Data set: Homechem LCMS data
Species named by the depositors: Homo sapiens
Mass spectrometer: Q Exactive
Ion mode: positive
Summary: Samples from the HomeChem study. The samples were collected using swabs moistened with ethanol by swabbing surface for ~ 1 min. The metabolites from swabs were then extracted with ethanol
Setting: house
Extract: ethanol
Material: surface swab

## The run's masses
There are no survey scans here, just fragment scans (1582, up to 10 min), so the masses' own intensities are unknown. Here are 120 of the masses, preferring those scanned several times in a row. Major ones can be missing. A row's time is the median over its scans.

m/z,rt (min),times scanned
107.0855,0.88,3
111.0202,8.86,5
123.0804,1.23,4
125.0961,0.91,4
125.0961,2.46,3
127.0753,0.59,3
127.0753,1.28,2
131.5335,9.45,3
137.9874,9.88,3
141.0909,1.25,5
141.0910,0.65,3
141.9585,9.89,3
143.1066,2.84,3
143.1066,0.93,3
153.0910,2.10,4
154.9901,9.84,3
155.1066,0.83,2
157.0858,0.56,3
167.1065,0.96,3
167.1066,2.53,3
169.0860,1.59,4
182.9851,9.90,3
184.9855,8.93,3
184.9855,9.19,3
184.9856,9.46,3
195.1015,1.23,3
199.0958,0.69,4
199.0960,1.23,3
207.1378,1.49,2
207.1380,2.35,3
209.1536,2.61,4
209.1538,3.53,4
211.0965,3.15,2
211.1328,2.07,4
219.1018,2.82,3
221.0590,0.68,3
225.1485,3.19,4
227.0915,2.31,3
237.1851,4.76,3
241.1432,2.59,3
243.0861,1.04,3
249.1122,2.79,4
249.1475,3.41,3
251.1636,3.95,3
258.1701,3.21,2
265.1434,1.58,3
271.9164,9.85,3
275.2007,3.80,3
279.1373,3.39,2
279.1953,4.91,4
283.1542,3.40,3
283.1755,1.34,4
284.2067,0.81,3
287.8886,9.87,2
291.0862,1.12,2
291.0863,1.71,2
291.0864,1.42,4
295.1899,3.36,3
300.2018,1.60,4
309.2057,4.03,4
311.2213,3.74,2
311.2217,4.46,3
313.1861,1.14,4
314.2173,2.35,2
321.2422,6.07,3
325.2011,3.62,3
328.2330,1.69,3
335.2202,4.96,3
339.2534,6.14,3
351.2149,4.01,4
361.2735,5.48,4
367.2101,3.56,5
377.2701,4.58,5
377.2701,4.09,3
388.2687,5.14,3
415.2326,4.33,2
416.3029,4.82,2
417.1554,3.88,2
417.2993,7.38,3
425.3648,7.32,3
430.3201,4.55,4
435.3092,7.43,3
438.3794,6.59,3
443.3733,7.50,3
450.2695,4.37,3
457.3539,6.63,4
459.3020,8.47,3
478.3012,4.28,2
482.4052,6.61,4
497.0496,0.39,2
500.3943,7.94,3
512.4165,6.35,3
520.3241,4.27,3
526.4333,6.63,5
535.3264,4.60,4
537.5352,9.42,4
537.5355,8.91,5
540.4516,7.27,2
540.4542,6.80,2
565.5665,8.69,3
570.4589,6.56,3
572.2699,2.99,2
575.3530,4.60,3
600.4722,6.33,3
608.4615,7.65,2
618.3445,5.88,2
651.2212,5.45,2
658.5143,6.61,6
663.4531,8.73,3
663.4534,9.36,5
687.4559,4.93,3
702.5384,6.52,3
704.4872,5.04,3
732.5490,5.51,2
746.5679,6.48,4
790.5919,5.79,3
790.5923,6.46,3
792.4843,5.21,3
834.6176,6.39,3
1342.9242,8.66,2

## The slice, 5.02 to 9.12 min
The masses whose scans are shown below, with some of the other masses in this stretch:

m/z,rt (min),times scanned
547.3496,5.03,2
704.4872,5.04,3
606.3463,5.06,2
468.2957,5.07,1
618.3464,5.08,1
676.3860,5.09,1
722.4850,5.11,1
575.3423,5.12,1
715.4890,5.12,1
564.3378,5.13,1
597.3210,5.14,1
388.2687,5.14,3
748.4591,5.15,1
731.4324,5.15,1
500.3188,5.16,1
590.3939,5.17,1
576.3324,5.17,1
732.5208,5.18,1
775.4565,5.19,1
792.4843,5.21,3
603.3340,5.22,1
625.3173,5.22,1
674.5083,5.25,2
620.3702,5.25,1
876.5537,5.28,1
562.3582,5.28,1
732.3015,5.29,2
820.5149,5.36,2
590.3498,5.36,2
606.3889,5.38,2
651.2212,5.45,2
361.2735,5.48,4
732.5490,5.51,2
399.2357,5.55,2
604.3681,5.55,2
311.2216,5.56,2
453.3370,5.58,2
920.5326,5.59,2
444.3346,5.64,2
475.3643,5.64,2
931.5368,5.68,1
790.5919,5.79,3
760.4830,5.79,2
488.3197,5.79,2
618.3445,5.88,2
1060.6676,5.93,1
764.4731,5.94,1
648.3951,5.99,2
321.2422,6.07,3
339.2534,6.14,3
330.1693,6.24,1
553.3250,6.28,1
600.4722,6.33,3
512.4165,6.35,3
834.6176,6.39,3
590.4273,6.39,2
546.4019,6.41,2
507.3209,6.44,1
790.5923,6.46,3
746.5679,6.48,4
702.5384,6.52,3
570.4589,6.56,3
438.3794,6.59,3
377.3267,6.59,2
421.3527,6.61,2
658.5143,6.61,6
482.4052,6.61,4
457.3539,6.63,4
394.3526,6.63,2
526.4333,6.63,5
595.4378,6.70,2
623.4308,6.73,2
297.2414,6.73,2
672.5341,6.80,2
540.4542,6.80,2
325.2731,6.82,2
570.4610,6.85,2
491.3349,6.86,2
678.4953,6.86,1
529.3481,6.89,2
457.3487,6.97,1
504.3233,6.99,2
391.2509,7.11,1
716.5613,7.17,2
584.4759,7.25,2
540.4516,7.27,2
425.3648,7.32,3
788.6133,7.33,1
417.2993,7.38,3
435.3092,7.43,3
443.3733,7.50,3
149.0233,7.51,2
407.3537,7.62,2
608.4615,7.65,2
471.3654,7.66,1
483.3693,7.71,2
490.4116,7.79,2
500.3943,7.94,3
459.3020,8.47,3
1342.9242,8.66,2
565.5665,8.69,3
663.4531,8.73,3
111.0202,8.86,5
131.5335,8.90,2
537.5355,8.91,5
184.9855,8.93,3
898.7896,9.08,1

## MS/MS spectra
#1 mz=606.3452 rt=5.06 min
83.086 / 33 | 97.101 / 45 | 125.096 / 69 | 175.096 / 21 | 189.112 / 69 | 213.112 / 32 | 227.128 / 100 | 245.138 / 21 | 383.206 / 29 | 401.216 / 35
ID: Best ion formula, uncertain: C29H52NO12+.
Assigned peaks:
  83.086 = C6H11+
  97.101 = C7H13+
  125.096 = C8H13O+
  175.096 = C8H15O4+
  189.112 = C9H17O4+
  213.112 = C11H17O4+
  227.128 = C12H19O4+
  245.138 = C12H21O5+
  383.206 = C20H31O7+
  401.216 = C20H33O8+

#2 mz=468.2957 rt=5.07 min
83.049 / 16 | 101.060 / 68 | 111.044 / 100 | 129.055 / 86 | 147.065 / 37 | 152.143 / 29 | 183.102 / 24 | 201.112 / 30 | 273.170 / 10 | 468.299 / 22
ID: Best ion formula, uncertain: C25H42NO7+. Another ion of the same compound would help confirm this. (p = 0.72).
Assigned peaks:
  83.049 = C5H7O+
  101.060 = C5H9O2+
  111.044 = C6H7O2+
  129.055 = C6H9O3+
  147.065 = C6H11O4+
  152.143 = C10H18N+
  183.102 = C10H15O3+
  201.112 = C10H17O4+
  273.170 = C14H25O5+
  468.299 = precursor

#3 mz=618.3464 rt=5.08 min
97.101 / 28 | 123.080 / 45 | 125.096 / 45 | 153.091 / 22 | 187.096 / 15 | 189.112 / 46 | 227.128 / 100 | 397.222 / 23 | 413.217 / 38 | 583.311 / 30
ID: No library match. Ranked ion formulas (unconfirmed): C30H52NO12+ 0.21. Losses from the precursor: H2O + NH3 to 583.311. Fragments with one fitting formula: 125.096 C8H13O+, 123.080 C8H11O+, 97.101 C7H13+.

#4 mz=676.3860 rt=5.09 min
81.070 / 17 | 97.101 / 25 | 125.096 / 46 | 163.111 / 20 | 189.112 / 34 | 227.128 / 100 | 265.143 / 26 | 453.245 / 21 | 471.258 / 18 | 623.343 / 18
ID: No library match. No formula scored well. Fragments with one fitting formula: 97.101 C7H13+, 81.070 C6H9+.

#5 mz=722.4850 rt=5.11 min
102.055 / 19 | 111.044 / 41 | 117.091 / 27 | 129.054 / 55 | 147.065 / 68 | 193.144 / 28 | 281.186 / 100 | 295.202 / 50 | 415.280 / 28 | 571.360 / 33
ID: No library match. No formula scored well. Fragments with one fitting formula: 117.091 C6H13O2+, 111.044 C6H7O2+, 102.055 C4H8NO2+.

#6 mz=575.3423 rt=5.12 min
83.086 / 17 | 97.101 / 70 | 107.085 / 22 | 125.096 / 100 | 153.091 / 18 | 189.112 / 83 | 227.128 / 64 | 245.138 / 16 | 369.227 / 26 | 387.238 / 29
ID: Best ion formula, uncertain: C29H51O11+.
Assigned peaks:
  83.086 = C6H11+
  97.101 = C7H13+
  107.085 = C8H11+
  125.096 = C8H13O+
  153.091 = C9H13O2+
  189.112 = C9H17O4+
  227.128 = C12H19O4+
  245.138 = C12H21O5+
  369.227 = C20H33O6+
  387.238 = C20H35O7+

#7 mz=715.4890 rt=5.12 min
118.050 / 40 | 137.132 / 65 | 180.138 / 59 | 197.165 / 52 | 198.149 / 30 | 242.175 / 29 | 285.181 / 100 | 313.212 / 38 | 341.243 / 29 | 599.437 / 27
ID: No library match. Ranked ion formulas (unconfirmed): C41H67N2O8+ 0.20. Fragments with one fitting formula: 137.132 C10H17+, 118.050 C4H8NO3+.

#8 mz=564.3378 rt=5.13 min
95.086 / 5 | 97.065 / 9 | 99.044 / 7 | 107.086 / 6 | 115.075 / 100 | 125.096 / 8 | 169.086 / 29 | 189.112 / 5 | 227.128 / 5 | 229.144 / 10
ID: Best ion formula, uncertain: C27H50NO11+. A better scan would help confirm this. (p = 0.63).
Assigned peaks:
  95.086 = C7H11+
  97.065 = C6H9O+
  99.044 = C5H7O2+
  107.086 = C8H11+
  115.075 = C6H11O2+
  125.096 = C8H13O+
  169.086 = C9H13O3+
  189.112 = C9H17O4+
  227.128 = C12H19O4+
  229.144 = C12H21O4+

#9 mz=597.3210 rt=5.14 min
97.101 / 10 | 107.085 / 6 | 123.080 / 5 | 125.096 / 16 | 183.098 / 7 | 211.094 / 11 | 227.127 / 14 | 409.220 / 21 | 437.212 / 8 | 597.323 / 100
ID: Best ion formula, uncertain: C29H50NaO11+.
Assigned peaks:
  97.101 = C7H13+
  107.085 = C8H11+
  123.080 = C8H11O+
  125.096 = C8H13O+
  183.098 = C8H16NaO3+
  211.094 = C9H16NaO4+
  227.127 = C12H19O4+
  437.212 = C21H34NaO8+
  597.323 = precursor

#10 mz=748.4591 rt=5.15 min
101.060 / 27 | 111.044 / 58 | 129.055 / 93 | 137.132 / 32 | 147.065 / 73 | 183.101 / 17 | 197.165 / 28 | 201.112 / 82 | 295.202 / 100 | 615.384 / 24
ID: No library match. No formula scored well. Fragments with one fitting formula: 137.132 C10H17+, 129.055 C6H9O3+, 111.044 C6H7O2+, 101.060 C5H9O2+.

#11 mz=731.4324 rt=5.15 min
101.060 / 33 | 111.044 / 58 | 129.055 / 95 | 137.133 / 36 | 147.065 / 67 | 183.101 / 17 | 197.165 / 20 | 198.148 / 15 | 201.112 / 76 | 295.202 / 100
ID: Best ion formula, uncertain: C36H63N2O13+. (p = 0.51).
Assigned peaks:
  101.060 = C5H9O2+
  111.044 = C6H7O2+
  129.055 = C6H9O3+
  137.133 = C10H17+
  147.065 = C6H11O4+
  183.101 = C10H15O3+
  197.165 = C11H21N2O+
  198.148 = C11H20NO2+
  201.112 = C10H17O4+
  295.202 = C16H27N2O3+

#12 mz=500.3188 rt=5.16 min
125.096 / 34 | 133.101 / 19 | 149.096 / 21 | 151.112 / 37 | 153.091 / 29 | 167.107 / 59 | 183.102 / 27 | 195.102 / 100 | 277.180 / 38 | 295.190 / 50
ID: Best ion formula, uncertain: C26H46NO8+. A better scan would help confirm this. (p = 0.76).
Assigned peaks:
  125.096 = C8H13O+
  133.101 = C10H13+
  149.096 = C10H13O+
  151.112 = C10H15O+
  153.091 = C9H13O2+
  167.107 = C10H15O2+
  183.102 = C10H15O3+
  195.102 = C11H15O3+
  277.180 = C17H25O3+
  295.190 = C17H27O4+

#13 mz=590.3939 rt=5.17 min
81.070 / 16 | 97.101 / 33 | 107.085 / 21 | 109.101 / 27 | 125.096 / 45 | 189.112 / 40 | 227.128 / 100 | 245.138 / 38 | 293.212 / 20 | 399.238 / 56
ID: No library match. No formula scored well. Fragments with one fitting formula: 109.101 C8H13+, 107.085 C8H11+, 97.101 C7H13+, 81.070 C6H9+.

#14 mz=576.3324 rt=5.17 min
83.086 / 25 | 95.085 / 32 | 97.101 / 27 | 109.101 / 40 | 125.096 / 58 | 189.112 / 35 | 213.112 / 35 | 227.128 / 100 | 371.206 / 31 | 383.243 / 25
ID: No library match. No formula scored well. Fragments with one fitting formula: 125.096 C8H13O+, 109.101 C8H13+, 97.101 C7H13+, 95.085 C7H11+, 83.086 C6H11+.

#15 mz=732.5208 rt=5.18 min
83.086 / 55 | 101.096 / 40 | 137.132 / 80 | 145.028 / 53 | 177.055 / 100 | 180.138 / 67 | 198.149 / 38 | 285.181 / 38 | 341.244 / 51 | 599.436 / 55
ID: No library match. No formula scored well. Fragments with one fitting formula: 137.132 C10H17+, 101.096 C6H13O+, 83.086 C6H11+.

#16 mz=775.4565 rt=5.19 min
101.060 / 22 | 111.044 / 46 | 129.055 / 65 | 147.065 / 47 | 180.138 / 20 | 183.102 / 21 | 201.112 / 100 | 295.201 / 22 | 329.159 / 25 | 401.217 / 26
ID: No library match. No formula scored well. Fragments with one fitting formula: 129.055 C6H9O3+, 111.044 C6H7O2+, 101.060 C5H9O2+.

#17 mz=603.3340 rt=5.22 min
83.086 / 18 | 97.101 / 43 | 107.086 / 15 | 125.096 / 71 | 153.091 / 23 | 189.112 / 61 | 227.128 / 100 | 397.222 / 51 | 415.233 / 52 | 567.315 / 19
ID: Best ion formula, uncertain: C30H51O12+.
Assigned peaks:
  83.086 = C6H11+
  97.101 = C7H13+
  107.086 = C8H11+
  125.096 = C8H13O+
  153.091 = C9H13O2+
  189.112 = C9H17O4+
  227.128 = C12H19O4+
  397.222 = C21H33O7+
  415.233 = C21H35O8+
  567.315 = C30H47O10+ loss of 2 H2O

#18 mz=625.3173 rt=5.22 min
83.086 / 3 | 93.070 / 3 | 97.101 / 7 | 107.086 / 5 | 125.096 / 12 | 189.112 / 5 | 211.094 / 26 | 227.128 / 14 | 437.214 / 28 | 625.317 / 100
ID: Best ion formula, uncertain: C30H50NaO12+.
Assigned peaks:
  83.086 = C6H11+
  93.070 = C7H9+
  97.101 = C7H13+
  107.086 = C8H11+
  125.096 = C8H13O+
  189.112 = C9H17O4+
  211.094 = C9H16NaO4+
  227.128 = C12H19O4+
  437.214 = C21H34NaO8+
  625.317 = precursor

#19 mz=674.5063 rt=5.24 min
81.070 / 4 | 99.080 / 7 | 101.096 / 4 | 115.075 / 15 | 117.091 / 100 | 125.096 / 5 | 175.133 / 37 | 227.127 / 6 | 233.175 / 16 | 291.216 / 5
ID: [M+NH4]+ of C33H68O12; best candidate, uncertain: PPG (11), CC(O)COC(C)COC(C)COC(C)COC(C)COC(C)COC(C)COC(C)COC(C)COC(C)COC(C)CO. (p = 0.69). Likely class: Organooxygen compounds.
Assigned peaks:
  99.080 = C6H11O+
  115.075 = C6H11O2+
  117.091 = C6H13O2+
  125.096 = C8H13O+
  175.133 = C9H19O3+
  227.127 = C12H19O4+
  233.175 = C12H25O4+
  291.216 = C15H31O5+
Structure candidates for C33H68O12 [M+NH4]+, most likely first:
  PPG (11), CC(O)COC(C)COC(C)COC(C)COC(C)COC(C)COC(C)COC(C)COC(C)COC(C)COC(C)CO 0.69
  something else 0.31

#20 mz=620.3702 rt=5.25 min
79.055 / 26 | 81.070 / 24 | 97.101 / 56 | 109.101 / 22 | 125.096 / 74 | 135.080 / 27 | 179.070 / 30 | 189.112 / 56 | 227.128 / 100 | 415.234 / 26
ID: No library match. Ranked ion formulas (unconfirmed): C34H55NO7P+ 0.47. Fragments with one fitting formula: 109.101 C8H13+, 97.101 C7H13+, 81.070 C6H9+, 79.055 C6H7+.

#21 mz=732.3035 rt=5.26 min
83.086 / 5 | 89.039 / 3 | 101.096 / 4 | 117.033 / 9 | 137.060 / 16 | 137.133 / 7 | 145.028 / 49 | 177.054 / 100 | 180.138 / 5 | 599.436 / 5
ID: [M+NH4]+ of C40H42O12; best candidate, uncertain: COc1cc(C=CC(=O)OCC(Cc2ccc(O)c(OC)c2)C(COC(=O)C=Cc2ccc(O)c(OC)c2)Cc2ccc(O)c(OC)c2)ccc1O. (p = 0.62).
Assigned peaks:
  83.086 = C6H11+
  101.096 = C6H13O+
  117.033 = C8H5O+
  137.060 = C8H9O2+
  137.133 = C10H17+
  145.028 = C9H5O2+
  177.054 = C10H9O3+
  180.138 = C11H18NO+
Structure candidates for C40H42O12 [M+NH4]+, most likely first:
  COc1cc(C=CC(=O)OCC(Cc2ccc(O)c(OC)c2)C(COC(=O)C=Cc2ccc(O)c(OC)c2)Cc2ccc(O)c(OC)c2)ccc1O 0.62
  COc1ccc(C=CC(=O)OCC(Cc2ccc(O)c(OC)c2)C(COC(=O)C=Cc2ccc(O)c(OC)c2)Cc2ccc(O)c(OC)c2)cc1O 0.07
  something else 0.31

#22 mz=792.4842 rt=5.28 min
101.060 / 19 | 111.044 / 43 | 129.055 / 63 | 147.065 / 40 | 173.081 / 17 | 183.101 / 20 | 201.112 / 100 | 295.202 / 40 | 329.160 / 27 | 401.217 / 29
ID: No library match. No formula scored well. Fragments with one fitting formula: 129.055 C6H9O3+, 111.044 C6H7O2+, 101.060 C5H9O2+.

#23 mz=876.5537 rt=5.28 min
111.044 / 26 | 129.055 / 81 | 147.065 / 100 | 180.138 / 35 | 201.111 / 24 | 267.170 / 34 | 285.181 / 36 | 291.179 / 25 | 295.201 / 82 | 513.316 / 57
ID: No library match. No formula scored well. Fragments with one fitting formula: 129.055 C6H9O3+, 111.044 C6H7O2+.

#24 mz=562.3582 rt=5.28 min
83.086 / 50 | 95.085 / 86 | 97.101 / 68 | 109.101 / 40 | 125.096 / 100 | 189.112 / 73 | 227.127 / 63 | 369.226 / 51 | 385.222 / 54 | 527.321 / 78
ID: Best ion formula, uncertain: C28H52NO10+.
Assigned peaks:
  83.086 = C6H11+
  95.085 = C7H11+
  97.101 = C7H13+
  109.101 = C8H13+
  125.096 = C8H13O+
  189.112 = C9H17O4+
  227.127 = C12H19O4+
  369.226 = C20H33O6+
  385.222 = C20H33O7+
  527.321 = C28H47O9+ loss of H2O + NH3

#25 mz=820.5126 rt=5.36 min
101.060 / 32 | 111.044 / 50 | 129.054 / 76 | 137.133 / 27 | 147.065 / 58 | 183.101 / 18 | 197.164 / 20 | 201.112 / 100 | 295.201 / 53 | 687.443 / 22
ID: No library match. No formula scored well. Fragments with one fitting formula: 137.133 C10H17+, 111.044 C6H7O2+, 101.060 C5H9O2+.

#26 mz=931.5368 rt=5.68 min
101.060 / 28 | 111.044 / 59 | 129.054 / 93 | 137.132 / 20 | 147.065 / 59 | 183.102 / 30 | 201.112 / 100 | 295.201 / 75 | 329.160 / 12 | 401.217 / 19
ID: Best ion formula, uncertain: C46H79N2O17+. (p = 0.65).
Assigned peaks:
  101.060 = C5H9O2+
  111.044 = C6H7O2+
  129.054 = C6H9O3+
  137.132 = C10H17+
  147.065 = C6H11O4+
  183.102 = C10H15O3+
  201.112 = C10H17O4+
  295.201 = C16H27N2O3+
  329.160 = C16H25O7+
  401.217 = C20H33O8+

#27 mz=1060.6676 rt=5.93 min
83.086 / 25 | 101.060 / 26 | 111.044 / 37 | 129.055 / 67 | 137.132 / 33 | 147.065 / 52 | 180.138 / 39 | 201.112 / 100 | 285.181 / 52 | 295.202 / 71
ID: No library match. No formula scored well. Fragments with one fitting formula: 137.132 C10H17+, 129.055 C6H9O3+, 111.044 C6H7O2+, 101.060 C5H9O2+, 83.086 C6H11+.

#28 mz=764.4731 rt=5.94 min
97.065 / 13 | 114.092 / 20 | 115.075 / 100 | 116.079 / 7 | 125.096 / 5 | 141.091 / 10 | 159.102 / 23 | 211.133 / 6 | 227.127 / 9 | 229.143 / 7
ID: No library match. No formula scored well. Fragments with one fitting formula: 159.102 C8H15O3+, 141.091 C8H13O2+, 125.096 C8H13O+, 115.075 C6H11O2+, 114.092 C6H12NO+, 97.065 C6H9O+.

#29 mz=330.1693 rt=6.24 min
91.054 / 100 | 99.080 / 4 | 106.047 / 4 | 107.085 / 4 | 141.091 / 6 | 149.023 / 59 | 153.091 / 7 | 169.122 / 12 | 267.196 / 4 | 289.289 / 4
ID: [M+NH4]+ of C19H20O4; probably Benzyl butyl phthalate, CCCCOC(=O)c1ccccc1C(=O)OCc1ccccc1 or a near isomer. (p = 0.71).
Assigned peaks:
  91.054 = C7H7+
  99.080 = C6H11O+
  107.085 = C8H11+
  141.091 = C8H13O2+
  149.023 = C8H5O3+
  153.091 = C9H13O2+
  169.122 = C10H17O2+

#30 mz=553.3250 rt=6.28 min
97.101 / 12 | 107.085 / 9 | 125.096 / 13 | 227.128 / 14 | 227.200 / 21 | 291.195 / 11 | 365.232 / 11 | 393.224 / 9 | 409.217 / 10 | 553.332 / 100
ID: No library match. No formula scored well. Fragments with one fitting formula: 107.085 C8H11+, 97.101 C7H13+.

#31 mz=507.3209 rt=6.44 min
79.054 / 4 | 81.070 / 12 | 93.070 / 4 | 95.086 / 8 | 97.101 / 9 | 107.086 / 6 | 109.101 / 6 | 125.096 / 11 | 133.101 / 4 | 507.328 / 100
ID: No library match. Ranked ion formulas (unconfirmed): C31H43N2O4+ 0.26. Fragments with one fitting formula: 133.101 C10H13+, 109.101 C8H13+, 107.086 C8H11+, 97.101 C7H13+, 95.086 C7H11+, 93.070 C7H9+, 81.070 C6H9+, 79.054 C6H7+.

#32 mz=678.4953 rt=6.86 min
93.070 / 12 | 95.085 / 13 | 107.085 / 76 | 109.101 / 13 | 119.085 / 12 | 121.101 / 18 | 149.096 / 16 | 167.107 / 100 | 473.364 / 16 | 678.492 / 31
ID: Best ion formula, uncertain: C39H68NO8+. (p = 0.65).
Assigned peaks:
  93.070 = C7H9+
  95.085 = C7H11+
  107.085 = C8H11+
  109.101 = C8H13+
  119.085 = C9H11+
  121.101 = C9H13+
  149.096 = C10H13O+
  167.107 = C10H15O2+
  473.364 = C30H49O4+
  678.492 = precursor

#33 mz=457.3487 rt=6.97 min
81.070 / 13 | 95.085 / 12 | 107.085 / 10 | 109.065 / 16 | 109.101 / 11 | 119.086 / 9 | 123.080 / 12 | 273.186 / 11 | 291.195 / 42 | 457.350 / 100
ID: Best ion formula, uncertain: C24H50NaO6+. Another ion of the same compound would help confirm this. (p = 0.57).
Assigned peaks:
  81.070 = C6H9+
  95.085 = C7H11+
  107.085 = C8H11+
  109.065 = C7H9O+
  109.101 = C8H13+
  119.086 = C9H11+
  123.080 = C8H11O+
  457.350 = precursor

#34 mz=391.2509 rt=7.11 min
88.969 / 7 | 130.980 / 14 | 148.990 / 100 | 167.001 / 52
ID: C20H39O5S+; most likely C20H38O5S as [M+H]+. No structure assigned. (p = 0.88).
Assigned peaks:
  88.969 = C2HO2S+
  130.980 = C4H3O3S+
  148.990 = C4H5O4S+
  167.001 = C4H7O5S+
Structure candidates for C20H38O5S [M+H]+, most likely first:
  CCCCC(CC)COC(=O)CS(=O)CC(=O)OCC(CC)CCCC (in silico) 0.13
  bis(2-ethylhexyl) 2-hydroxysulfanylbutanedioate, CCCCC(CC)COC(=O)CC(SO)C(=O)OCC(CC)CCCC 0.04
  something else 0.83

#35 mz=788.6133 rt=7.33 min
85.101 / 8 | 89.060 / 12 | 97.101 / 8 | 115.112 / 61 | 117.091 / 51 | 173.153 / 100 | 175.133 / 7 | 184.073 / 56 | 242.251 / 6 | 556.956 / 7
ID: PC 36:1, C44H86NO8P, [M+H]+; phosphatidylcholine by its class-specific fragments.
Assigned peaks:
  85.101 = C6H13+
  97.101 = C7H13+
  115.112 = C7H15O+
  117.091 = C6H13O2+
  173.153 = C10H21O2+
  175.133 = C9H19O3+
  184.073 = C5H15NO4P+

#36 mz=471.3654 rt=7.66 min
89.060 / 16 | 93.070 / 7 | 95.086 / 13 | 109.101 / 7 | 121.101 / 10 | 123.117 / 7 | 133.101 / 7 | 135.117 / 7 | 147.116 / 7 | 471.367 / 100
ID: C25H52NaO6+; most likely C25H52O6 as [M+Na]+. No structure assigned. Another ion of the same compound would help confirm this. (p = 0.84).
Assigned peaks:
  93.070 = C7H9+
  95.086 = C7H11+
  109.101 = C8H13+
  121.101 = C9H13+
  123.117 = C9H15+
  133.101 = C10H13+
  135.117 = C10H15+
  147.116 = C11H15+
  471.367 = precursor

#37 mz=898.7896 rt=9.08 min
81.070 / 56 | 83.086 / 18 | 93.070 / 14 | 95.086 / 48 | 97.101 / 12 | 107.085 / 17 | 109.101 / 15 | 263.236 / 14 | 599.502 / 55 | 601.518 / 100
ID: Lipid: TG 54:5 (C57H100O6, [M+NH4]+).
Assigned peaks:
  81.070 = C6H9+
  83.086 = C6H11+
  93.070 = C7H9+
  95.086 = C7H11+
  97.101 = C7H13+
  107.085 = C8H11+
  109.101 = C8H13+
  263.236 = C18H31O+
  599.502 = C39H67O4+
  601.518 = C39H69O4+

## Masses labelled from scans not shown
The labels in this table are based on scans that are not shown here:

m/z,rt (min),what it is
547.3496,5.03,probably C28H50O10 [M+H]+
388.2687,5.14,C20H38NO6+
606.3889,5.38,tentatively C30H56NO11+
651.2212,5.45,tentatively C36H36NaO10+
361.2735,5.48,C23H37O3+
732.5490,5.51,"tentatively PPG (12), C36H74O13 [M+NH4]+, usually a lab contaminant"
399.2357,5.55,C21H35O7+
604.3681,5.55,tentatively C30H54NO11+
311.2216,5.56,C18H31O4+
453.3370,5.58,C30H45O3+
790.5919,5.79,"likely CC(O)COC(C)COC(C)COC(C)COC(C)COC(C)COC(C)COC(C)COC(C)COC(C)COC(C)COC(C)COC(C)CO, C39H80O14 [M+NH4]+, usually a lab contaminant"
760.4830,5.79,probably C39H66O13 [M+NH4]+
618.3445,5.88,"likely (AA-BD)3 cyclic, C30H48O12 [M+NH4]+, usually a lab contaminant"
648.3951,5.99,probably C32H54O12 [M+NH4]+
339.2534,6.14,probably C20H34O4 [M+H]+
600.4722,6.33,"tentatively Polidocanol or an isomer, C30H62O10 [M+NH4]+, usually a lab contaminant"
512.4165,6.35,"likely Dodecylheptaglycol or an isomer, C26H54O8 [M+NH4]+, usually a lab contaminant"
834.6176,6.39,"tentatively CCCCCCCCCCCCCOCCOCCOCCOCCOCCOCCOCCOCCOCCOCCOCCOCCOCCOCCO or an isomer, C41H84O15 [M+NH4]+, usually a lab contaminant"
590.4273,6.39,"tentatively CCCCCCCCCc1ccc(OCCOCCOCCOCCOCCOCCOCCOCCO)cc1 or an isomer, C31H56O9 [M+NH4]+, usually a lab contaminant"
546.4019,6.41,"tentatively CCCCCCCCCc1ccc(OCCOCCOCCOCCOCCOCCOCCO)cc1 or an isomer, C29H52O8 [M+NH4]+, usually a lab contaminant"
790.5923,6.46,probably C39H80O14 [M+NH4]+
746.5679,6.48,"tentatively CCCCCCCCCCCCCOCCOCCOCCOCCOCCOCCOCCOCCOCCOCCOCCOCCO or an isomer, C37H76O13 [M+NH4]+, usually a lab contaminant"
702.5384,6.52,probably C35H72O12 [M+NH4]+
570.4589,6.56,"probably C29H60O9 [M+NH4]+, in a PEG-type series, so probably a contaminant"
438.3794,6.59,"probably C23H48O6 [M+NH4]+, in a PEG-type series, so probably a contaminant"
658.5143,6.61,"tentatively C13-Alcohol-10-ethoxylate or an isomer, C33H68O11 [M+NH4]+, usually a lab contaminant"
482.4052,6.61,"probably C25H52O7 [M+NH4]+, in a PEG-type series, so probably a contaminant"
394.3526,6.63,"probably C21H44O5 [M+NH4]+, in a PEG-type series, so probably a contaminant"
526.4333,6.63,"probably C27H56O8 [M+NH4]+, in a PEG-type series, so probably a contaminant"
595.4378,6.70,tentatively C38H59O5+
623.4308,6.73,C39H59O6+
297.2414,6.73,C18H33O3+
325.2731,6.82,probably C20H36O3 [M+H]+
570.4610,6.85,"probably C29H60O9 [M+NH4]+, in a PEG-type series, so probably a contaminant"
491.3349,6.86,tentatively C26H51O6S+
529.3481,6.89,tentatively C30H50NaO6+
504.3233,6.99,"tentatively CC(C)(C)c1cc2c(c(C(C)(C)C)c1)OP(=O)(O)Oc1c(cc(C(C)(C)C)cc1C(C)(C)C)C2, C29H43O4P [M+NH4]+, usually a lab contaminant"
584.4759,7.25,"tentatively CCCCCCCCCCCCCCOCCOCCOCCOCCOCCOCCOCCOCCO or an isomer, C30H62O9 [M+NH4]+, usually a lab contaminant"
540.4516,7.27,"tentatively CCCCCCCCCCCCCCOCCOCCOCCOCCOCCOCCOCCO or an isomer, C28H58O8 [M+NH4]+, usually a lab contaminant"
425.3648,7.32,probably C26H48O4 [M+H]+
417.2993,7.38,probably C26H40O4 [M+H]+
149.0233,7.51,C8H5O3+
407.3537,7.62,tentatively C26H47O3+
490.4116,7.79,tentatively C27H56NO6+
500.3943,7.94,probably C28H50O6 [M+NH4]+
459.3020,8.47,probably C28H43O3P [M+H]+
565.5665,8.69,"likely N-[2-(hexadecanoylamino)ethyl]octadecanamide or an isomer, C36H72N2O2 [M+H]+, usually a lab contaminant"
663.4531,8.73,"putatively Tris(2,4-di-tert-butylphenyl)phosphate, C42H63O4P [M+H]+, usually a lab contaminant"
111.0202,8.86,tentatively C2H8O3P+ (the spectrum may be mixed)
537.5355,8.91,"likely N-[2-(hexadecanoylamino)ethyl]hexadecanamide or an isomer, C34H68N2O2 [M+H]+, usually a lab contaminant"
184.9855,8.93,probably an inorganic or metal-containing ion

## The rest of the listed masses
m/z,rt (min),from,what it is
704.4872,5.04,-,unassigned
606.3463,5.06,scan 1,tentatively C29H52NO12+
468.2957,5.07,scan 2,tentatively C25H42NO7+
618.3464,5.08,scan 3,unassigned
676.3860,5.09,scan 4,unassigned
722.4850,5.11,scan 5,unassigned
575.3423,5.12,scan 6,tentatively C29H51O11+
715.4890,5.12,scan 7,unassigned
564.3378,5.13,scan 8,tentatively C27H50NO11+
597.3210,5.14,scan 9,tentatively C29H50NaO11+
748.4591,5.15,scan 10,unassigned
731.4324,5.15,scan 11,tentatively C36H63N2O13+
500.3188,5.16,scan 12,tentatively C26H46NO8+
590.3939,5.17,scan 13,unassigned
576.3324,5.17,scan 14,unassigned
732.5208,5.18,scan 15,unassigned
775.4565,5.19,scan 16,unassigned
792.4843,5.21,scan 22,unassigned
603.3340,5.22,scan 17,tentatively C30H51O12+
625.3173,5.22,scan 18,tentatively C30H50NaO12+
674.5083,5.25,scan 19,"tentatively PPG (11), C33H68O12 [M+NH4]+, usually a lab contaminant"
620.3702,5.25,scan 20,unassigned
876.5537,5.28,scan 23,unassigned
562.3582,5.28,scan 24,tentatively C28H52NO10+
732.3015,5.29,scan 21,"tentatively COc1cc(C=CC(=O)OCC(Cc2ccc(O)c(OC)c2)C(COC(=O)C=Cc2ccc(O)c(OC)c2)Cc2ccc(O)c(OC)c2)ccc1O, C40H42O12 [M+NH4]+"
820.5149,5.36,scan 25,unassigned
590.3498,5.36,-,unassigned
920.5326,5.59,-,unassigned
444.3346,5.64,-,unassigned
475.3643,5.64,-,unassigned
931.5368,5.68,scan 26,tentatively C46H79N2O17+
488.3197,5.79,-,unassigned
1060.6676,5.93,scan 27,unassigned
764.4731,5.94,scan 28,unassigned
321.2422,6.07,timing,probably [M+H-H2O]+ of the molecule that gives 339.2534 (C20H34O4)
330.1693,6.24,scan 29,"likely Benzyl butyl phthalate or an isomer, C19H20O4 [M+NH4]+, usually a lab contaminant"
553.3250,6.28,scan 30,unassigned
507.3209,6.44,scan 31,unassigned
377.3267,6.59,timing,"probably [M+H]+ of the molecule that gives 394.3526 (C21H44O5), in a PEG-type series, so probably a contaminant"
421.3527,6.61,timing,"probably [M+H]+ of the molecule that gives 438.3794 (C23H48O6), in a PEG-type series, so probably a contaminant"
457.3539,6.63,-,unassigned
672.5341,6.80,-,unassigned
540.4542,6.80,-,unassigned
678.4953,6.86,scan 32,tentatively C39H68NO8+
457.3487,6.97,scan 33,tentatively C24H50NaO6+
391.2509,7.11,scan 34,probably C20H38O5S [M+H]+
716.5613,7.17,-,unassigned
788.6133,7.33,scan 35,"PC 36:1, C44H86NO8P [M+H]+"
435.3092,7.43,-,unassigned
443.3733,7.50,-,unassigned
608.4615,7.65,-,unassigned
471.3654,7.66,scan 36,probably C25H52O6 [M+Na]+
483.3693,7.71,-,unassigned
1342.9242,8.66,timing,"probably [2M+NH4]+ of the molecule that gives 663.4531 (putatively Tris(2,4-di-tert-butylphenyl)phosphate), usually a lab contaminant"
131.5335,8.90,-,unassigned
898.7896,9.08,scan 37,"TG 54:5, C57H100O6 [M+NH4]+"

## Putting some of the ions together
- At 6.14 min, 2 masses probably come from one molecule, C20H34O4: 339.2534 [M+H]+ and 321.2422 [M+H-H2O]+.
- At 6.59 min, 2 masses probably come from one molecule, C23H48O6, in a PEG-type series, so probably a contaminant: 438.3794 [M+NH4]+ and 421.3527 [M+H]+.
- At 6.63 min, 2 masses probably come from one molecule, C21H44O5, in a PEG-type series, so probably a contaminant: 394.3526 [M+NH4]+ and 377.3267 [M+H]+.
- At 8.73 min, 2 masses probably come from one molecule, putatively Tris(2,4-di-tert-butylphenyl)phosphate (C42H63O4P), usually a lab contaminant: 663.4531 [M+H]+ and 1342.9242 [2M+NH4]+.